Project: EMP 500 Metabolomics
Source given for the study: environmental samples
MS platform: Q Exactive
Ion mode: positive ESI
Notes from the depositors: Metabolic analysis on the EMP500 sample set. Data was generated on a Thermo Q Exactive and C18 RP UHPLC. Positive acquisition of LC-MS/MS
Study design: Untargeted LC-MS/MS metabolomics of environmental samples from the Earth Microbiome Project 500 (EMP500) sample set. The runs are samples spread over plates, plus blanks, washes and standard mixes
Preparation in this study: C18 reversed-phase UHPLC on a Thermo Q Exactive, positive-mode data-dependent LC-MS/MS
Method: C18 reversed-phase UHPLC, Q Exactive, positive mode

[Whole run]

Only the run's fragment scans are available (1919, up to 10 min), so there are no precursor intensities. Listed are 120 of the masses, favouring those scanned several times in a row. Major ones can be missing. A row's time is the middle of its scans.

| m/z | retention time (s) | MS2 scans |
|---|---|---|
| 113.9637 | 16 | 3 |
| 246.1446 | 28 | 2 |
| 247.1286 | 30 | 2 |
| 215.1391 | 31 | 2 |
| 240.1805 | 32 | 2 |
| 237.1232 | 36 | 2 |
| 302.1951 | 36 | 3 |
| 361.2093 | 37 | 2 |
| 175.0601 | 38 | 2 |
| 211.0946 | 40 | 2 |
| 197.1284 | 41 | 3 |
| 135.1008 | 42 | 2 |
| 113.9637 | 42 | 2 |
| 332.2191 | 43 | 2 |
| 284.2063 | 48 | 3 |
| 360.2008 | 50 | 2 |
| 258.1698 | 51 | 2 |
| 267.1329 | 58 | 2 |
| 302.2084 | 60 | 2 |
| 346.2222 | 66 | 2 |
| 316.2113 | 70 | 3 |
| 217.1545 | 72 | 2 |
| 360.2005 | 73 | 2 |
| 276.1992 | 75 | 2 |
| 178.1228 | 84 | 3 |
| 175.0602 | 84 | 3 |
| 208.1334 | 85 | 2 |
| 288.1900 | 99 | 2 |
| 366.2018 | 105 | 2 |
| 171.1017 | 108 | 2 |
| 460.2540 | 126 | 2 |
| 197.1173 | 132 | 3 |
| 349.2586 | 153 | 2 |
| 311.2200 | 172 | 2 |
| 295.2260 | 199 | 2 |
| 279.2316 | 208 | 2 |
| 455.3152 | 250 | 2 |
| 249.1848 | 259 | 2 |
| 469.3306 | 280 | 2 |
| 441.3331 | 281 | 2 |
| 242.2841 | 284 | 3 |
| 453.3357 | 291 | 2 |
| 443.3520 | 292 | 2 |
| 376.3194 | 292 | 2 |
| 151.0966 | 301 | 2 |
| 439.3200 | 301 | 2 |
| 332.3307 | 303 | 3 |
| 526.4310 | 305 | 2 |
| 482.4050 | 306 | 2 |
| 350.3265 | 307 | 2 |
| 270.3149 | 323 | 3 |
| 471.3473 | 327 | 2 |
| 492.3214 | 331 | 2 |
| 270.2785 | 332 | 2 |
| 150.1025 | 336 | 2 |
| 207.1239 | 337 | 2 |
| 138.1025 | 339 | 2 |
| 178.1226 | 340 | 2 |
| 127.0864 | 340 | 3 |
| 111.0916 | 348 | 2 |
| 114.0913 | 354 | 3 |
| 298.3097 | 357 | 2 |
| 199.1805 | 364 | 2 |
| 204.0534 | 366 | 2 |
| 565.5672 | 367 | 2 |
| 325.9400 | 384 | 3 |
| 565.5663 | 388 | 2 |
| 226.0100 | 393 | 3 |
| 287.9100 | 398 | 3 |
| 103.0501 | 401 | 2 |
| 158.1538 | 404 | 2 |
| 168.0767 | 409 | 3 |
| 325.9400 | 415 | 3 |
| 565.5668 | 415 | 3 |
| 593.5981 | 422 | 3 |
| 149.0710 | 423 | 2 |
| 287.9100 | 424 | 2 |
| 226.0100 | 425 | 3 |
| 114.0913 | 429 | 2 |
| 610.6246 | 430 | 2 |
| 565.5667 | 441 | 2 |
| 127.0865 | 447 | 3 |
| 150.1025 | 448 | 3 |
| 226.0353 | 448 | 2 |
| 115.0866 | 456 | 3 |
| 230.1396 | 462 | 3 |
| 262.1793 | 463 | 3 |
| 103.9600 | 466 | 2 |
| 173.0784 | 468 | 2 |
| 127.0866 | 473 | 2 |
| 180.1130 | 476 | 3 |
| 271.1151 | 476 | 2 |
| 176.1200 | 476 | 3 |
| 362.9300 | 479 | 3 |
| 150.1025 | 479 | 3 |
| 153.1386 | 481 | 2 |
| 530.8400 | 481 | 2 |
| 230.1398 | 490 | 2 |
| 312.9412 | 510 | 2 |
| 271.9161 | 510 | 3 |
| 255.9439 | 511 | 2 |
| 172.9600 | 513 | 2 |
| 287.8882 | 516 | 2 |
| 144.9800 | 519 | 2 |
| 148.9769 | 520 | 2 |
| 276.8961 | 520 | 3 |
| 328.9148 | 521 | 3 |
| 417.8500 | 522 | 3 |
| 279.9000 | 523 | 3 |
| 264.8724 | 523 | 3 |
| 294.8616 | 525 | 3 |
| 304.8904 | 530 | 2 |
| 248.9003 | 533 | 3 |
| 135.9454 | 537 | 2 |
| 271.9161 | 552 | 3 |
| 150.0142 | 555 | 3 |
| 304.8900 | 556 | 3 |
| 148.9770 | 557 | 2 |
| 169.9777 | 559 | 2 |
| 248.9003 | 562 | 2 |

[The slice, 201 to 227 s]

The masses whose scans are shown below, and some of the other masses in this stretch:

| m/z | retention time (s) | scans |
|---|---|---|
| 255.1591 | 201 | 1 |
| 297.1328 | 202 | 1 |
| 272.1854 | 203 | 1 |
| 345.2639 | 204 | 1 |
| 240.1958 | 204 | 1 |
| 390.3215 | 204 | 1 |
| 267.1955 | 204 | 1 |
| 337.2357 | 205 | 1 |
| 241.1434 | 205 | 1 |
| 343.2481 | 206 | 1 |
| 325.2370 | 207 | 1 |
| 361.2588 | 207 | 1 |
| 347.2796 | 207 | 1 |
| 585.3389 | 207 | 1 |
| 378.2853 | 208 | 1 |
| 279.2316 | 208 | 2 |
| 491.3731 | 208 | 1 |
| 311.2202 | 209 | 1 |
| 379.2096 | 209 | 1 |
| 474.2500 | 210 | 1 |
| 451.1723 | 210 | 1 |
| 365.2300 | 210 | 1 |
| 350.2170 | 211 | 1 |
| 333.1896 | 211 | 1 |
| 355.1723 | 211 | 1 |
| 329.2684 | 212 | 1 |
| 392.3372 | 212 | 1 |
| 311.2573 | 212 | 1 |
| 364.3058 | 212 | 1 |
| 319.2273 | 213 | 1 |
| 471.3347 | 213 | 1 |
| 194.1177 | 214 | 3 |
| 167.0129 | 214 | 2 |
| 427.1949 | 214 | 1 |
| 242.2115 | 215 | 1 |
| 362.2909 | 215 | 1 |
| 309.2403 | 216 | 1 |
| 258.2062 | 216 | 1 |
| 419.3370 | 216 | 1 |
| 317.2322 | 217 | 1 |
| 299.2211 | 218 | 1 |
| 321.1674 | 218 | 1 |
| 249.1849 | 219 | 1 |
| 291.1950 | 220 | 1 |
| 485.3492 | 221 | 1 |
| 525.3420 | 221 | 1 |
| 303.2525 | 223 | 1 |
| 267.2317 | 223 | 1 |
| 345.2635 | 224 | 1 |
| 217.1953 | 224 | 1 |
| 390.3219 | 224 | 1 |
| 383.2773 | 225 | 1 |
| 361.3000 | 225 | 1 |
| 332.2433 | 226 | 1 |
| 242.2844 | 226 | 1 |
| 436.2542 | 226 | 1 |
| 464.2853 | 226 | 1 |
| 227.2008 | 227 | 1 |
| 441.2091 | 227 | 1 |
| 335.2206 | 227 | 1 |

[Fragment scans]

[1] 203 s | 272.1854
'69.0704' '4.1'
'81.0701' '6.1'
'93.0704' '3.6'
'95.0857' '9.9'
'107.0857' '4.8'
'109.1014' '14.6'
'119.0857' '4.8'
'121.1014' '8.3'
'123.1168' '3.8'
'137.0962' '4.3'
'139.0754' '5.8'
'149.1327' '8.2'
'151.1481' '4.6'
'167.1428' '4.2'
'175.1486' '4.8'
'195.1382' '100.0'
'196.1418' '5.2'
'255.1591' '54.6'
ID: Composition C14H26NO4+; not identified further.
Peak assignments:
  255.1591 C14H23O4+ loss of NH3
  195.1382 C12H19O2+ loss of C2H7NO2
  175.1486 C13H19+
  167.1428 C11H19O+ loss of C3H7NO3
  151.1481 C11H19+ loss of C3H7NO4
  149.1327 C11H17+ loss of C3H9NO4
  139.0754 C8H11O2+ loss of C6H15NO2
  137.0962 C9H13O+ loss of C5H13NO3
  121.1014 C9H13+ loss of C5H13NO4
  119.0857 C9H11+
  109.1014 C8H13+ loss of C6H13NO4
  107.0857 C8H11+ loss of C6H15NO4
  95.0857 C7H11+ loss of C7H15NO4
  81.0701 C6H9+ loss of C8H17NO4
  69.0704 C5H9+

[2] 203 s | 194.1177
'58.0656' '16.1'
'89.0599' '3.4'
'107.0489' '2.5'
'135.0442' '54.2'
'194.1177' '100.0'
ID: Ion C11H16NO2+, likely [M]+ of C11H16NO2; structure open.
Peak assignments:
  194.1177 C11H16NO2+ precursor
  135.0442 C8H7O2+ loss of C3H9N
  107.0489 C7H7O+ loss of C4H9NO
  58.0656 C3H8N+ loss of C8H8O2
Structure candidates for C11H16NO2 [M]+, most likely first:
  57% (4-carboxyphenyl)methyl-trimethylazanium, C[N+](C)(C)Cc1ccc(C(=O)O)cc1
  6% (3-carboxyphenyl)methyl-trimethylazanium, C[N+](C)(C)Cc1cccc(C(=O)O)c1
  37% something else

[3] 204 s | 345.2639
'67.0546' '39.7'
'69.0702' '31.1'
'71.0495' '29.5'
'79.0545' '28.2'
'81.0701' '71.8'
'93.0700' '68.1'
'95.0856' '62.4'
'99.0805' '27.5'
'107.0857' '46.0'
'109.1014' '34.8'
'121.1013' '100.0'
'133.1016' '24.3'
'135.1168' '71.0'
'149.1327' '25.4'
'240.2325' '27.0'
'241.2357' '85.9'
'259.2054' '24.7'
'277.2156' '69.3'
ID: Ion C19H37O5+, likely [M+H]+ of C19H36O5; structure open. Class: Fatty Acyls.
Peak assignments:
  277.2156 C18H29O2+
  259.2054 C18H27O+
  149.1327 C11H17+
  135.1168 C10H15+
  133.1016 C10H13+
  121.1013 C9H13+
  109.1014 C8H13+
  107.0857 C8H11+
  99.0805 C6H11O+
  95.0856 C7H11+
  93.0700 C7H9+
  81.0701 C6H9+
  79.0545 C6H7+
  71.0495 C4H7O+
  69.0702 C5H9+
  67.0546 C5H7+

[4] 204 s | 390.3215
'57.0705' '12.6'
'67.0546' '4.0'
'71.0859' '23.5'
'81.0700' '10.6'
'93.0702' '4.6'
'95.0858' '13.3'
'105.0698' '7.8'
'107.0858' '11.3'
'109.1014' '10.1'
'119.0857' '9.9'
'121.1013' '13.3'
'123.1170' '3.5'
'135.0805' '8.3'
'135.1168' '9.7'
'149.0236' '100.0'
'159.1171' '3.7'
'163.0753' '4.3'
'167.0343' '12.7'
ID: Composition C21H44NO5+; not identified further. A better scan would help confirm this.

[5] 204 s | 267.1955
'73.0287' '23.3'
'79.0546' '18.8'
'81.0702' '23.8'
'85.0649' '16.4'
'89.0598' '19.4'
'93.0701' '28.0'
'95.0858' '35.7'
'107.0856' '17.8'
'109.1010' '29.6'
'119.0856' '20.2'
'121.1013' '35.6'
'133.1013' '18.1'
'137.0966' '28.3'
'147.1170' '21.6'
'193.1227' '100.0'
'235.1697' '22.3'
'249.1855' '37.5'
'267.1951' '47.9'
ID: Ion C16H27O3+, likely [M+H]+ of C16H26O3; structure open.
Peak assignments:
  267.1951 C16H27O3+ precursor
  249.1855 C16H25O2+ loss of H2O
  235.1697 C15H23O2+ loss of CH4O
  193.1227 C12H17O2+ loss of C4H10O
  147.1170 C11H15+ loss of C5H12O3
  137.0966 C9H13O+ loss of C7H14O2
  133.1013 C10H13+ loss of C6H14O3
  121.1013 C9H13+ loss of C7H14O3
  119.0856 C9H11+ loss of C7H16O3
  109.1010 C8H13+ loss of C8H14O3
  107.0856 C8H11+ loss of C8H16O3
  95.0858 C7H11+ loss of C9H16O3
  93.0701 C7H9+ loss of C9H18O3
  85.0649 C5H9O+ loss of C11H18O2
  81.0702 C6H9+ loss of C10H18O3
  79.0546 C6H7+ loss of C10H20O3
  73.0287 C3H5O2+ loss of C13H22O

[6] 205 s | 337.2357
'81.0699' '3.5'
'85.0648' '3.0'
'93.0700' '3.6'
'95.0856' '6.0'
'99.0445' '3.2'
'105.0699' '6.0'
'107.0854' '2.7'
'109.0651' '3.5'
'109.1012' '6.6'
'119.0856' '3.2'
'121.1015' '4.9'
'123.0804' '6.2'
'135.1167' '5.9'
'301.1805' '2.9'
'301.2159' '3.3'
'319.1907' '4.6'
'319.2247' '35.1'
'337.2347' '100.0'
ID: Losses from the precursor: H2O to 319.2247. By mass alone: 135.1167 C10H15+, 121.1015 C9H13+, 119.0856 C9H11+, 109.1012 C8H13+, 109.0651 C7H9O+, 107.0854 C8H11+, 105.0699 C8H9+, 99.0445 C5H7O2+, 95.0856 C7H11+, 93.0700 C7H9+, 81.0699 C6H9+. Formula candidates: C18H34NaO4+ 0.12.

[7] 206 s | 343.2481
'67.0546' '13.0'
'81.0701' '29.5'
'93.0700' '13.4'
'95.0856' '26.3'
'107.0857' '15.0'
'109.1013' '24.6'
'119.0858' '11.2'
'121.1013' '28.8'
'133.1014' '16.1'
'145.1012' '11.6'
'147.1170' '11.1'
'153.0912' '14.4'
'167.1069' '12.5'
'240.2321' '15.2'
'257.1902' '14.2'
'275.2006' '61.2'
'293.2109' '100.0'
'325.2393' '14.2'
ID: Ion C19H35O5+, likely [M+H]+ of C19H34O5; structure open.
Peak assignments:
  325.2393 C19H33O4+ loss of H2O
  293.2109 C18H29O3+
  275.2006 C18H27O2+
  257.1902 C18H25O+
  167.1069 C10H15O2+ loss of C9H20O3
  153.0912 C9H13O2+ loss of C10H22O3
  147.1170 C11H15+
  145.1012 C11H13+
  133.1014 C10H13+
  121.1013 C9H13+
  119.0858 C9H11+
  109.1013 C8H13+
  107.0857 C8H11+
  95.0856 C7H11+
  93.0700 C7H9+
  81.0701 C6H9+
  67.0546 C5H7+
Structure candidates for C19H34O5 [M+H]+, most likely first:
  9% 13-Hydroxy-9-methoxy-10-oxo-11-octadecenoic acid, CCCCCC(O)C=CC(=O)C(CCCCCCCC(=O)O)OC
  91% something else

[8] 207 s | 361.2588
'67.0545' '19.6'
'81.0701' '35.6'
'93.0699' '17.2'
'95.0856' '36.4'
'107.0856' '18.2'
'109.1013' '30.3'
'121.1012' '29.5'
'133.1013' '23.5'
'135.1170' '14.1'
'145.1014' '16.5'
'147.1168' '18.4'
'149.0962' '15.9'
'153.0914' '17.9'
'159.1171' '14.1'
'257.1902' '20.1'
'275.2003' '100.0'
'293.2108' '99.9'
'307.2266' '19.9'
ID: Ion C19H37O6+, likely [M+H]+ of C19H36O6; structure open. Class: Fatty Acyls.
Peak assignments:
  307.2266 C19H31O3+ loss of 3 H2O
  293.2108 C18H29O3+
  275.2003 C18H27O2+
  257.1902 C18H25O+
  159.1171 C12H15+
  153.0914 C9H13O2+
  149.0962 C10H13O+
  147.1168 C11H15+
  145.1014 C11H13+
  135.1170 C10H15+
  133.1013 C10H13+
  121.1012 C9H13+
  109.1013 C8H13+
  107.0856 C8H11+
  95.0856 C7H11+
  93.0699 C7H9+
  81.0701 C6H9+
  67.0545 C5H7+

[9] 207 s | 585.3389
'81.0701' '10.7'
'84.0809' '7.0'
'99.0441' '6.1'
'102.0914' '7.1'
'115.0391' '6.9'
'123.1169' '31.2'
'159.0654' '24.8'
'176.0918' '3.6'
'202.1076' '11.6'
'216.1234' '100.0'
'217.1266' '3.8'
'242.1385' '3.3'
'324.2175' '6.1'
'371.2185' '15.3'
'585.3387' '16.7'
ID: Ion formula probably C29H49N2O10+.
Peak assignments:
  585.3387 C29H49N2O10+ precursor
  371.2185 C18H31N2O6+
  324.2175 C18H30NO4+
  216.1234 C10H18NO4+
  202.1076 C9H16NO4+
  159.0654 C7H11O4+
  123.1169 C9H15+
  115.0391 C5H7O3+
  102.0914 C5H12NO+
  99.0441 C5H7O2+
  84.0809 C5H10N+
  81.0701 C6H9+

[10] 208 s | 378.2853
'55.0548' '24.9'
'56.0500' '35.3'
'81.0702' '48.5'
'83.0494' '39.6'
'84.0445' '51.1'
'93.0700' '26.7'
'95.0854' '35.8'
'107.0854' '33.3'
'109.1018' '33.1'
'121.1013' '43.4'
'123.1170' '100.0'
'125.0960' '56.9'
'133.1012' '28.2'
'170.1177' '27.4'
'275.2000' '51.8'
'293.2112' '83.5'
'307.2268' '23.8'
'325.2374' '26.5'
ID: Appears at about the same time as scan 8, and the two masses fit one molecule, C19H36O6, as [M+H]+ there and [M+NH4]+ here. That would make the ion C19H40NO6+.
Peak assignments:
  325.2374 C19H33O4+ loss of 2 H2O + NH3
  307.2268 C19H31O3+
  293.2112 C18H29O3+
  275.2000 C18H27O2+
  170.1177 C9H16NO2+
  133.1012 C10H13+
  125.0960 C8H13O+
  123.1170 C9H15+
  121.1013 C9H13+
  109.1018 C8H13+
  107.0854 C8H11+
  95.0854 C7H11+
  93.0700 C7H9+
  83.0494 C5H7O+
  81.0702 C6H9+
  55.0548 C4H7+

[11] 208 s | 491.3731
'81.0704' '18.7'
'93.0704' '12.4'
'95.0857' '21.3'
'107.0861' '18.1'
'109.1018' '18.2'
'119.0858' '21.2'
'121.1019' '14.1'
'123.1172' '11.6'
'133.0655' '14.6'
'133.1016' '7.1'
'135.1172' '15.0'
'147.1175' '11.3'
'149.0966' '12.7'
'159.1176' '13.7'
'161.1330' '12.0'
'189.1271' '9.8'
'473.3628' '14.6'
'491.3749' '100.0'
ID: Composition C30H51O5+; not identified further.
Peak assignments:
  491.3749 C30H51O5+ precursor
  473.3628 C30H49O4+ loss of H2O
  189.1271 C13H17O+
  161.1330 C12H17+
  159.1176 C12H15+
  149.0966 C10H13O+
  147.1175 C11H15+
  135.1172 C10H15+
  133.1016 C10H13+
  133.0655 C9H9O+
  123.1172 C9H15+
  121.1019 C9H13+
  119.0858 C9H11+
  109.1018 C8H13+
  107.0861 C8H11+
  95.0857 C7H11+
  93.0704 C7H9+
  81.0704 C6H9+

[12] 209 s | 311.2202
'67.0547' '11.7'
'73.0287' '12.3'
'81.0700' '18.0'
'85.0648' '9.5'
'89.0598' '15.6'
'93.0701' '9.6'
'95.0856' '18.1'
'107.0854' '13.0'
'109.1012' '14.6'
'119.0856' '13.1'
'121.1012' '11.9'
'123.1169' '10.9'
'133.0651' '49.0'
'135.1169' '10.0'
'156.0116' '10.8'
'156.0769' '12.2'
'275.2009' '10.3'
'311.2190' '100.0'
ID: Formula candidates: C18H31O4+ 0.78. Under C18H31O4+: assigned ions: 275.2009 C18H27O2+, 135.1169 C10H15+, 133.0651 C9H9O+, 123.1169 C9H15+, 121.1012 C9H13+, 119.0856 C9H11+, 109.1012 C8H13+, 107.0854 C8H11+, 95.0856 C7H11+, 93.0701 C7H9+, 85.0648 C5H9O+, 81.0700 C6H9+, 73.0287 C3H5O2+, 67.0547 C5H7+. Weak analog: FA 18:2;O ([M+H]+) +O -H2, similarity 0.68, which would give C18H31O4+.

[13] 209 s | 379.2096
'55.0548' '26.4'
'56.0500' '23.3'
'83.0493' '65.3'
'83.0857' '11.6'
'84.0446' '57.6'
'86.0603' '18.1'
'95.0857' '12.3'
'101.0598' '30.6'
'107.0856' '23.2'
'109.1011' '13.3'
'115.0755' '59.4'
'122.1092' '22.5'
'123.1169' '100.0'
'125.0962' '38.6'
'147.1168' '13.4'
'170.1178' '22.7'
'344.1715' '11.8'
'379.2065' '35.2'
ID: Ion formula probably C21H31O6+. A better scan would help confirm this.
Peak assignments:
  147.1168 C11H15+
  125.0962 C8H13O+
  123.1169 C9H15+
  115.0755 C6H11O2+
  109.1011 C8H13+
  107.0856 C8H11+
  101.0598 C5H9O2+
  95.0857 C7H11+
  83.0857 C6H11+
  83.0493 C5H7O+
  55.0548 C4H7+

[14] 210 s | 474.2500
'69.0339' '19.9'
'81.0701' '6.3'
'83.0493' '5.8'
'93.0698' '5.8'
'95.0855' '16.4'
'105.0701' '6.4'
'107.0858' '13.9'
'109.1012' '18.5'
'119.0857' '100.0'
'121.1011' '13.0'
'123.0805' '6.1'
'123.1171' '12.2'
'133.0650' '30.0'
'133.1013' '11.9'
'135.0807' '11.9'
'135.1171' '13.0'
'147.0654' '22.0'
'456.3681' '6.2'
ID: By mass alone: 135.1171 C10H15+, 135.0807 C9H11O+, 133.1013 C10H13+, 123.1171 C9H15+, 121.1011 C9H13+, 119.0857 C9H11+, 109.1012 C8H13+, 107.0858 C8H11+, 105.0701 C8H9+, 95.0855 C7H11+, 93.0698 C7H9+, 81.0701 C6H9+, 69.0339 C4H5O+. Formula candidates: C26H36NO7+ 0.30.

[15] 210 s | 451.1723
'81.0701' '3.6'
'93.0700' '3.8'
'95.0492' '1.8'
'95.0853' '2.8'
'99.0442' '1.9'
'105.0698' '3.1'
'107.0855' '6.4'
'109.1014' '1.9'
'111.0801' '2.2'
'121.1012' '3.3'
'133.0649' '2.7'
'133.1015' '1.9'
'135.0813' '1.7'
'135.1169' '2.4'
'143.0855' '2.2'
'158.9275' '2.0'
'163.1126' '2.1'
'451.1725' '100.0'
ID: Ion formula probably C24H28NaO7+. Another ion of the same compound would help confirm this.
Peak assignments:
  451.1725 C24H28NaO7+ precursor
  163.1126 C11H15O+
  143.0855 C11H11+
  135.1169 C10H15+
  135.0813 C9H11O+
  133.1015 C10H13+
  133.0649 C9H9O+
  121.1012 C9H13+
  111.0801 C7H11O+
  109.1014 C8H13+
  107.0855 C8H11+
  105.0698 C8H9+
  99.0442 C5H7O2+
  95.0853 C7H11+
  95.0492 C6H7O+
  93.0700 C7H9+
  81.0701 C6H9+

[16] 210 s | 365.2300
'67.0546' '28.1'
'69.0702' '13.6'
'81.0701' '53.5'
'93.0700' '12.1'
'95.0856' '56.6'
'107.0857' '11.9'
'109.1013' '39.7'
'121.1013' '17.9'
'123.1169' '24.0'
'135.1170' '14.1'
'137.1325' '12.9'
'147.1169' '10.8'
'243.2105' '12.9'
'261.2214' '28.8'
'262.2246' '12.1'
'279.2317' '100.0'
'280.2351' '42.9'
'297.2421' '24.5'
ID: Appears at about the same time as scan 7, and together they fit one molecule, C19H34O5, as [M+H]+ there and [M+Na]+ here. So this ion is probably C19H34NaO5+.
Peak assignments:
  279.2317 C18H31O2+ loss of CH3NaO3
  261.2214 C18H29O+
  243.2105 C18H27+
  147.1169 C11H15+
  137.1325 C10H17+
  135.1170 C10H15+
  123.1169 C9H15+
  121.1013 C9H13+
  109.1013 C8H13+
  107.0857 C8H11+
  95.0856 C7H11+
  93.0700 C7H9+
  81.0701 C6H9+
  69.0702 C5H9+
  67.0546 C5H7+

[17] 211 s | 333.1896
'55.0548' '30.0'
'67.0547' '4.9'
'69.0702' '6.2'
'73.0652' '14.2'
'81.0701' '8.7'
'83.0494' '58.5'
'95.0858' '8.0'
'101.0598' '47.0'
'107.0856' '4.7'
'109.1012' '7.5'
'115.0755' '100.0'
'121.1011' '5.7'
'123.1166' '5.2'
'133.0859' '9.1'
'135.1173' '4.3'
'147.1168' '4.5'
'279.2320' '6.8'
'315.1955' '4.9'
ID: Ion C16H29O7+, likely [M+H]+ of C16H28O7; structure open. Class: Fatty Acyls.
Peak assignments:
  147.1168 C11H15+
  135.1173 C10H15+ loss of C6H14O7
  133.0859 C6H13O3+
  123.1166 C9H15+
  121.1011 C9H13+
  115.0755 C6H11O2+
  109.1012 C8H13+
  107.0856 C8H11+
  101.0598 C5H9O2+
  95.0858 C7H11+
  83.0494 C5H7O+
  81.0701 C6H9+
  73.0652 C4H9O+
  69.0702 C5H9+
  67.0547 C5H7+
  55.0548 C4H7+

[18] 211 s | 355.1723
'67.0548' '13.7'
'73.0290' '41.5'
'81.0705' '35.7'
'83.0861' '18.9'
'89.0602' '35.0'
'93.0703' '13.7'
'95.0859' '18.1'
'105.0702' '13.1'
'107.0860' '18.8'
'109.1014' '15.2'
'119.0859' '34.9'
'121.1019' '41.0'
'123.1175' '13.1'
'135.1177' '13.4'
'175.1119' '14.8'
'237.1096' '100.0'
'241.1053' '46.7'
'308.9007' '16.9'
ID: Comes out with scan 17, and together they fit one molecule, C16H28O7, as [M+H]+ there and [M+Na]+ here. From this scan alone: By mass alone: 135.1177 C10H15+, 123.1175 C9H15+, 121.1019 C9H13+, 119.0859 C9H11+, 109.1014 C8H13+, 107.0860 C8H11+, 105.0702 C8H9+, 95.0859 C7H11+, 93.0703 C7H9+, 89.0602 C4H9O2+, 83.0861 C6H11+, 81.0705 C6H9+, 73.0290 C3H5O2+, 67.0548 C5H7+. Commonly read as 89.0602 (polyethylene glycol unit), though other structures fit. Formula candidates: C16H28NaO7+ 0.16.

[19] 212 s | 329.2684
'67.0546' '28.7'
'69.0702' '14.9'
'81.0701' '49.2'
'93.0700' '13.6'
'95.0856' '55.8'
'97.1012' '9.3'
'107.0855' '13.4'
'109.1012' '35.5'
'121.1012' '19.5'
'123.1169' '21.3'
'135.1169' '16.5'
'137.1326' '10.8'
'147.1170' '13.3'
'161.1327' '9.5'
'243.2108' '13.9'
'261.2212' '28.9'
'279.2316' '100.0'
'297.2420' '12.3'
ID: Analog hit: FA 18:1;O methyl ester | [M+H-H2O]+ | delta +34.0055 | +H2O2. (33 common, 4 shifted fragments) That gives C19H37O4+. Likely change: two hydroxyls across a double bond. The scaffold is a hypothesis.
Peak assignments:
  297.2420 C18H33O3+ loss of CH4O
  279.2316 C18H31O2+
  161.1327 C12H17+
  147.1170 C11H15+
  137.1326 C10H17+ loss of C9H20O4
  135.1169 C10H15+
  123.1169 C9H15+
  121.1012 C9H13+
  109.1012 C8H13+
  107.0855 C8H11+
  97.1012 C7H13+
  95.0856 C7H11+
  93.0700 C7H9+
  81.0701 C6H9+
  69.0702 C5H9+
  67.0546 C5H7+

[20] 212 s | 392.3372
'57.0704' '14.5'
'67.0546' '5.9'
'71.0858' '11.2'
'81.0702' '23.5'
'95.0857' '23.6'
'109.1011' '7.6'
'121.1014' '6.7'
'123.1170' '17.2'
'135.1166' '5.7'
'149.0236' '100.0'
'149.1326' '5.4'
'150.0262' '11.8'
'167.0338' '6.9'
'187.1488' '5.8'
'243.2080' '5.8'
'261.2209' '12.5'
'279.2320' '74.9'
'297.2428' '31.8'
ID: By mass alone: 149.1326 C11H17+, 135.1166 C10H15+, 123.1170 C9H15+, 121.1014 C9H13+, 109.1011 C8H13+, 95.0857 C7H11+, 81.0702 C6H9+, 71.0858 C5H11+, 67.0546 C5H7+, 57.0704 C4H9+.

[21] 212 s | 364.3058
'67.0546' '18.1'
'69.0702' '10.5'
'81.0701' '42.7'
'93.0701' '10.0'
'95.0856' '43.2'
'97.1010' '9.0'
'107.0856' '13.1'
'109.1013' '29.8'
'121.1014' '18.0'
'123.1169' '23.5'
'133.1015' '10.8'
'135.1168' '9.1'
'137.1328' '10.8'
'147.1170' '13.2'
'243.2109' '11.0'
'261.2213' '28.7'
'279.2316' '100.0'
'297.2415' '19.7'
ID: Ion C19H42NO5+, likely [M+NH4]+ of C19H38O5; structure open. Class: Fatty Acyls.
Peak assignments:
  297.2415 C18H33O3+
  279.2316 C18H31O2+
  261.2213 C18H29O+
  147.1170 C11H15+
  137.1328 C10H17+
  135.1168 C10H15+
  133.1015 C10H13+
  123.1169 C9H15+
  121.1014 C9H13+
  109.1013 C8H13+
  107.0856 C8H11+
  97.1010 C7H13+
  95.0856 C7H11+
  93.0701 C7H9+
  81.0701 C6H9+
  69.0702 C5H9+
  67.0546 C5H7+

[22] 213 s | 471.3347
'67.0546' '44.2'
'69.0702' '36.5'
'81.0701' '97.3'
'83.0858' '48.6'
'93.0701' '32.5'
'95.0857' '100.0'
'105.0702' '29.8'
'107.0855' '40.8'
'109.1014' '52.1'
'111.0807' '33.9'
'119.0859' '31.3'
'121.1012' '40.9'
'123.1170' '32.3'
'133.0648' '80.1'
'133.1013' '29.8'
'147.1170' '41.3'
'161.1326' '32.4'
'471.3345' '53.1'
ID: By mass alone: 161.1326 C12H17+, 147.1170 C11H15+, 133.1013 C10H13+, 123.1170 C9H15+, 121.1012 C9H13+, 119.0859 C9H11+, 111.0807 C7H11O+, 109.1014 C8H13+, 107.0855 C8H11+, 105.0702 C8H9+, 95.0857 C7H11+, 93.0701 C7H9+, 83.0858 C6H11+, 81.0701 C6H9+, 69.0702 C5H9+, 67.0546 C5H7+.

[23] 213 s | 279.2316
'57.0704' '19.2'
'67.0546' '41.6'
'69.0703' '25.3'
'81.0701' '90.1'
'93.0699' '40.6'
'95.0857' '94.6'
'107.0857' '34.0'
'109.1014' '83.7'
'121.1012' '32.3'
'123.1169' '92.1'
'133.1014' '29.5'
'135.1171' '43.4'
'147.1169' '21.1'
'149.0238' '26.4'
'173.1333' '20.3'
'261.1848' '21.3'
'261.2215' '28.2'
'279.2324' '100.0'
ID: Composition C18H31O2+; not identified further.
Peak assignments:
  279.2324 C18H31O2+ precursor
  261.2215 C18H29O+ loss of H2O
  147.1169 C11H15+ loss of C7H16O2
  135.1171 C10H15+ loss of C8H16O2
  133.1014 C10H13+ loss of C8H18O2
  123.1169 C9H15+ loss of C9H16O2
  121.1012 C9H13+ loss of C9H18O2
  109.1014 C8H13+ loss of C10H18O2
  107.0857 C8H11+ loss of C10H20O2
  95.0857 C7H11+ loss of C11H20O2
  93.0699 C7H9+ loss of C11H22O2
  81.0701 C6H9+ loss of C12H22O2
  69.0703 C5H9+
  67.0546 C5H7+
  57.0704 C4H9+

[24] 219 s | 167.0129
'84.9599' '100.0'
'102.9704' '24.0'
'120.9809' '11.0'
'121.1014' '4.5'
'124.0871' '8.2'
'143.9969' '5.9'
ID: Reads as inorganic or metal-containing ion.

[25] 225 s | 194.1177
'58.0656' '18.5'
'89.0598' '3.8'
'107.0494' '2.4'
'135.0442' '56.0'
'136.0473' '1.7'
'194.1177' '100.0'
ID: Ion C11H16NO2+, likely [M]+ of C11H16NO2; structure open.
Peak assignments:
  194.1177 C11H16NO2+ precursor
  135.0442 C8H7O2+ loss of C3H9N
  107.0494 C7H7O+ loss of C4H9NO
  58.0656 C3H8N+ loss of C8H8O2
Structure candidates for C11H16NO2 [M]+, most likely first:
  57% (4-carboxyphenyl)methyl-trimethylazanium, C[N+](C)(C)Cc1ccc(C(=O)O)cc1
  6% (3-carboxyphenyl)methyl-trimethylazanium, C[N+](C)(C)Cc1cccc(C(=O)O)c1
  37% something else

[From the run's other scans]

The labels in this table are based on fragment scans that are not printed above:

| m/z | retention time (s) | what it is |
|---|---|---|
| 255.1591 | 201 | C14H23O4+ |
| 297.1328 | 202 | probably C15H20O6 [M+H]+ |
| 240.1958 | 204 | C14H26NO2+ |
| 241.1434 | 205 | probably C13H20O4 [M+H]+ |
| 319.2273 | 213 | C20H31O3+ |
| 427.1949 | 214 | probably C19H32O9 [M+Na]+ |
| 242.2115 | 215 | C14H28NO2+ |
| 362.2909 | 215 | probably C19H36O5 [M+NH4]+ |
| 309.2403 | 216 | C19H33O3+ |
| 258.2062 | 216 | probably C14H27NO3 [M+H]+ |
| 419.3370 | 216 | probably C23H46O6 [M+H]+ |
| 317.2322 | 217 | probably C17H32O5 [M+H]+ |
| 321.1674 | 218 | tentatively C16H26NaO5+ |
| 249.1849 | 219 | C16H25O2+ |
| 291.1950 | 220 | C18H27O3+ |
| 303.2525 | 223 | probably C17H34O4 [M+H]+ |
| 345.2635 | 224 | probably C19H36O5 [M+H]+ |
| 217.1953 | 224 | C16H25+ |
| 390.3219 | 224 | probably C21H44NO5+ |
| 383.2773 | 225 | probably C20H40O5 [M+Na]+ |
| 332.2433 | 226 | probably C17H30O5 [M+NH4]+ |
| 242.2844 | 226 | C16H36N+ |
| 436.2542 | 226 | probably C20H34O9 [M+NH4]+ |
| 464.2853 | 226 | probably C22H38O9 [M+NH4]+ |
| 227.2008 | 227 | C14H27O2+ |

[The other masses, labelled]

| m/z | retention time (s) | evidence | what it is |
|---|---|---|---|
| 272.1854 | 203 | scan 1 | C14H26NO4+ |
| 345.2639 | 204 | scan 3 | probably C19H36O5 [M+H]+ |
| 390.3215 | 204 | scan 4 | probably C21H44NO5+ |
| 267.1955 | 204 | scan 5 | probably C16H26O3 [M+H]+ |
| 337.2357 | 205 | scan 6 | unassigned |
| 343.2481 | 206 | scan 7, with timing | probably [M+H-H2O]+ of the molecule that gives 361.2588 (C19H36O6) |
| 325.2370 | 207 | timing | probably [M+H-2H2O]+ of the molecule that gives 361.2588 (C19H36O6) |
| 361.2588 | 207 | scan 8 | probably C19H36O6 [M+H]+ |
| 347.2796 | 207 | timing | probably [M+H]+ of the molecule that gives 364.3058 (C19H38O5) |
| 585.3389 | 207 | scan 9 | tentatively C29H49N2O10+ |
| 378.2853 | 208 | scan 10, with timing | probably [M+NH4]+ of the molecule that gives 361.2588 (C19H36O6) |
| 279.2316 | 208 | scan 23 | C18H31O2+ |
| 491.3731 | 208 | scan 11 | C30H51O5+ |
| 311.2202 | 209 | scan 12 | unassigned |
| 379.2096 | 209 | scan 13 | tentatively C21H31O6+ |
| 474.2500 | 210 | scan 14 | unassigned |
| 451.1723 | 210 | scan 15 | tentatively C24H28NaO7+ |
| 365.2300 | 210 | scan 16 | probably C19H34NaO5+ |
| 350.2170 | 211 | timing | probably [M+NH4]+ of the molecule that gives 333.1896 (C16H28O7) |
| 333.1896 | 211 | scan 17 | probably C16H28O7 [M+H]+ |
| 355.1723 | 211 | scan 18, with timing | probably [M+Na]+ of the molecule that gives 333.1896 (C16H28O7) |
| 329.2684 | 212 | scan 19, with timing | probably [M+H-H2O]+ of the molecule that gives 364.3058 (C19H38O5) |
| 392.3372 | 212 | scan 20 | unassigned |
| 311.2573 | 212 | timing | probably [M+H-2H2O]+ of the molecule that gives 364.3058 (C19H38O5) |
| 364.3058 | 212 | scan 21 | probably C19H38O5 [M+NH4]+ |
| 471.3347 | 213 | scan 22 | unassigned |
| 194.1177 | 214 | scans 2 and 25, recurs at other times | probably C11H16NO2 [M]+ (perhaps background, or a peak's tail) |
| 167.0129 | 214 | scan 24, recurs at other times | probably an inorganic or metal-containing ion (perhaps background, or a peak's tail) |
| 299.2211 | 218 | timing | probably [M+H-H2O]+ of the molecule that gives 317.2322 (C17H32O5) |
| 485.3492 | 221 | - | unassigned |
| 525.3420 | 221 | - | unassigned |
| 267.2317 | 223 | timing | probably [M+H-2H2O]+ of the molecule that gives 303.2525 (C17H34O4) |
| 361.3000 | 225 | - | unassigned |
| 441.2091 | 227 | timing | probably [M+Na]+ of the molecule that gives 436.2542 (C20H34O9) |
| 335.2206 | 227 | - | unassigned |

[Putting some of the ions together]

- At 207 s, 4 masses probably come from one molecule, C19H36O6: 361.2588 [M+H]+, 378.2853 [M+NH4]+, 343.2481 [M+H-H2O]+ and 325.2370 [M+H-2H2O]+.
- At 211 s, 3 masses probably come from one molecule, C16H28O7: 333.1896 [M+H]+, 355.1723 [M+Na]+ and 350.2170 [M+NH4]+.
- At 212 s, 4 masses probably come from one molecule, C19H38O5: 364.3058 [M+NH4]+, 347.2796 [M+H]+, 329.2684 [M+H-H2O]+ and 311.2573 [M+H-2H2O]+.
- At 217 s, 2 masses probably come from one molecule, C17H32O5: 317.2322 [M+H]+ and 299.2211 [M+H-H2O]+.
- At 223 s, 2 masses probably come from one molecule, C17H34O4: 303.2525 [M+H]+ and 267.2317 [M+H-2H2O]+.
- At 226 s, 2 masses probably come from one molecule, C20H34O9: 436.2542 [M+NH4]+ and 441.2091 [M+Na]+.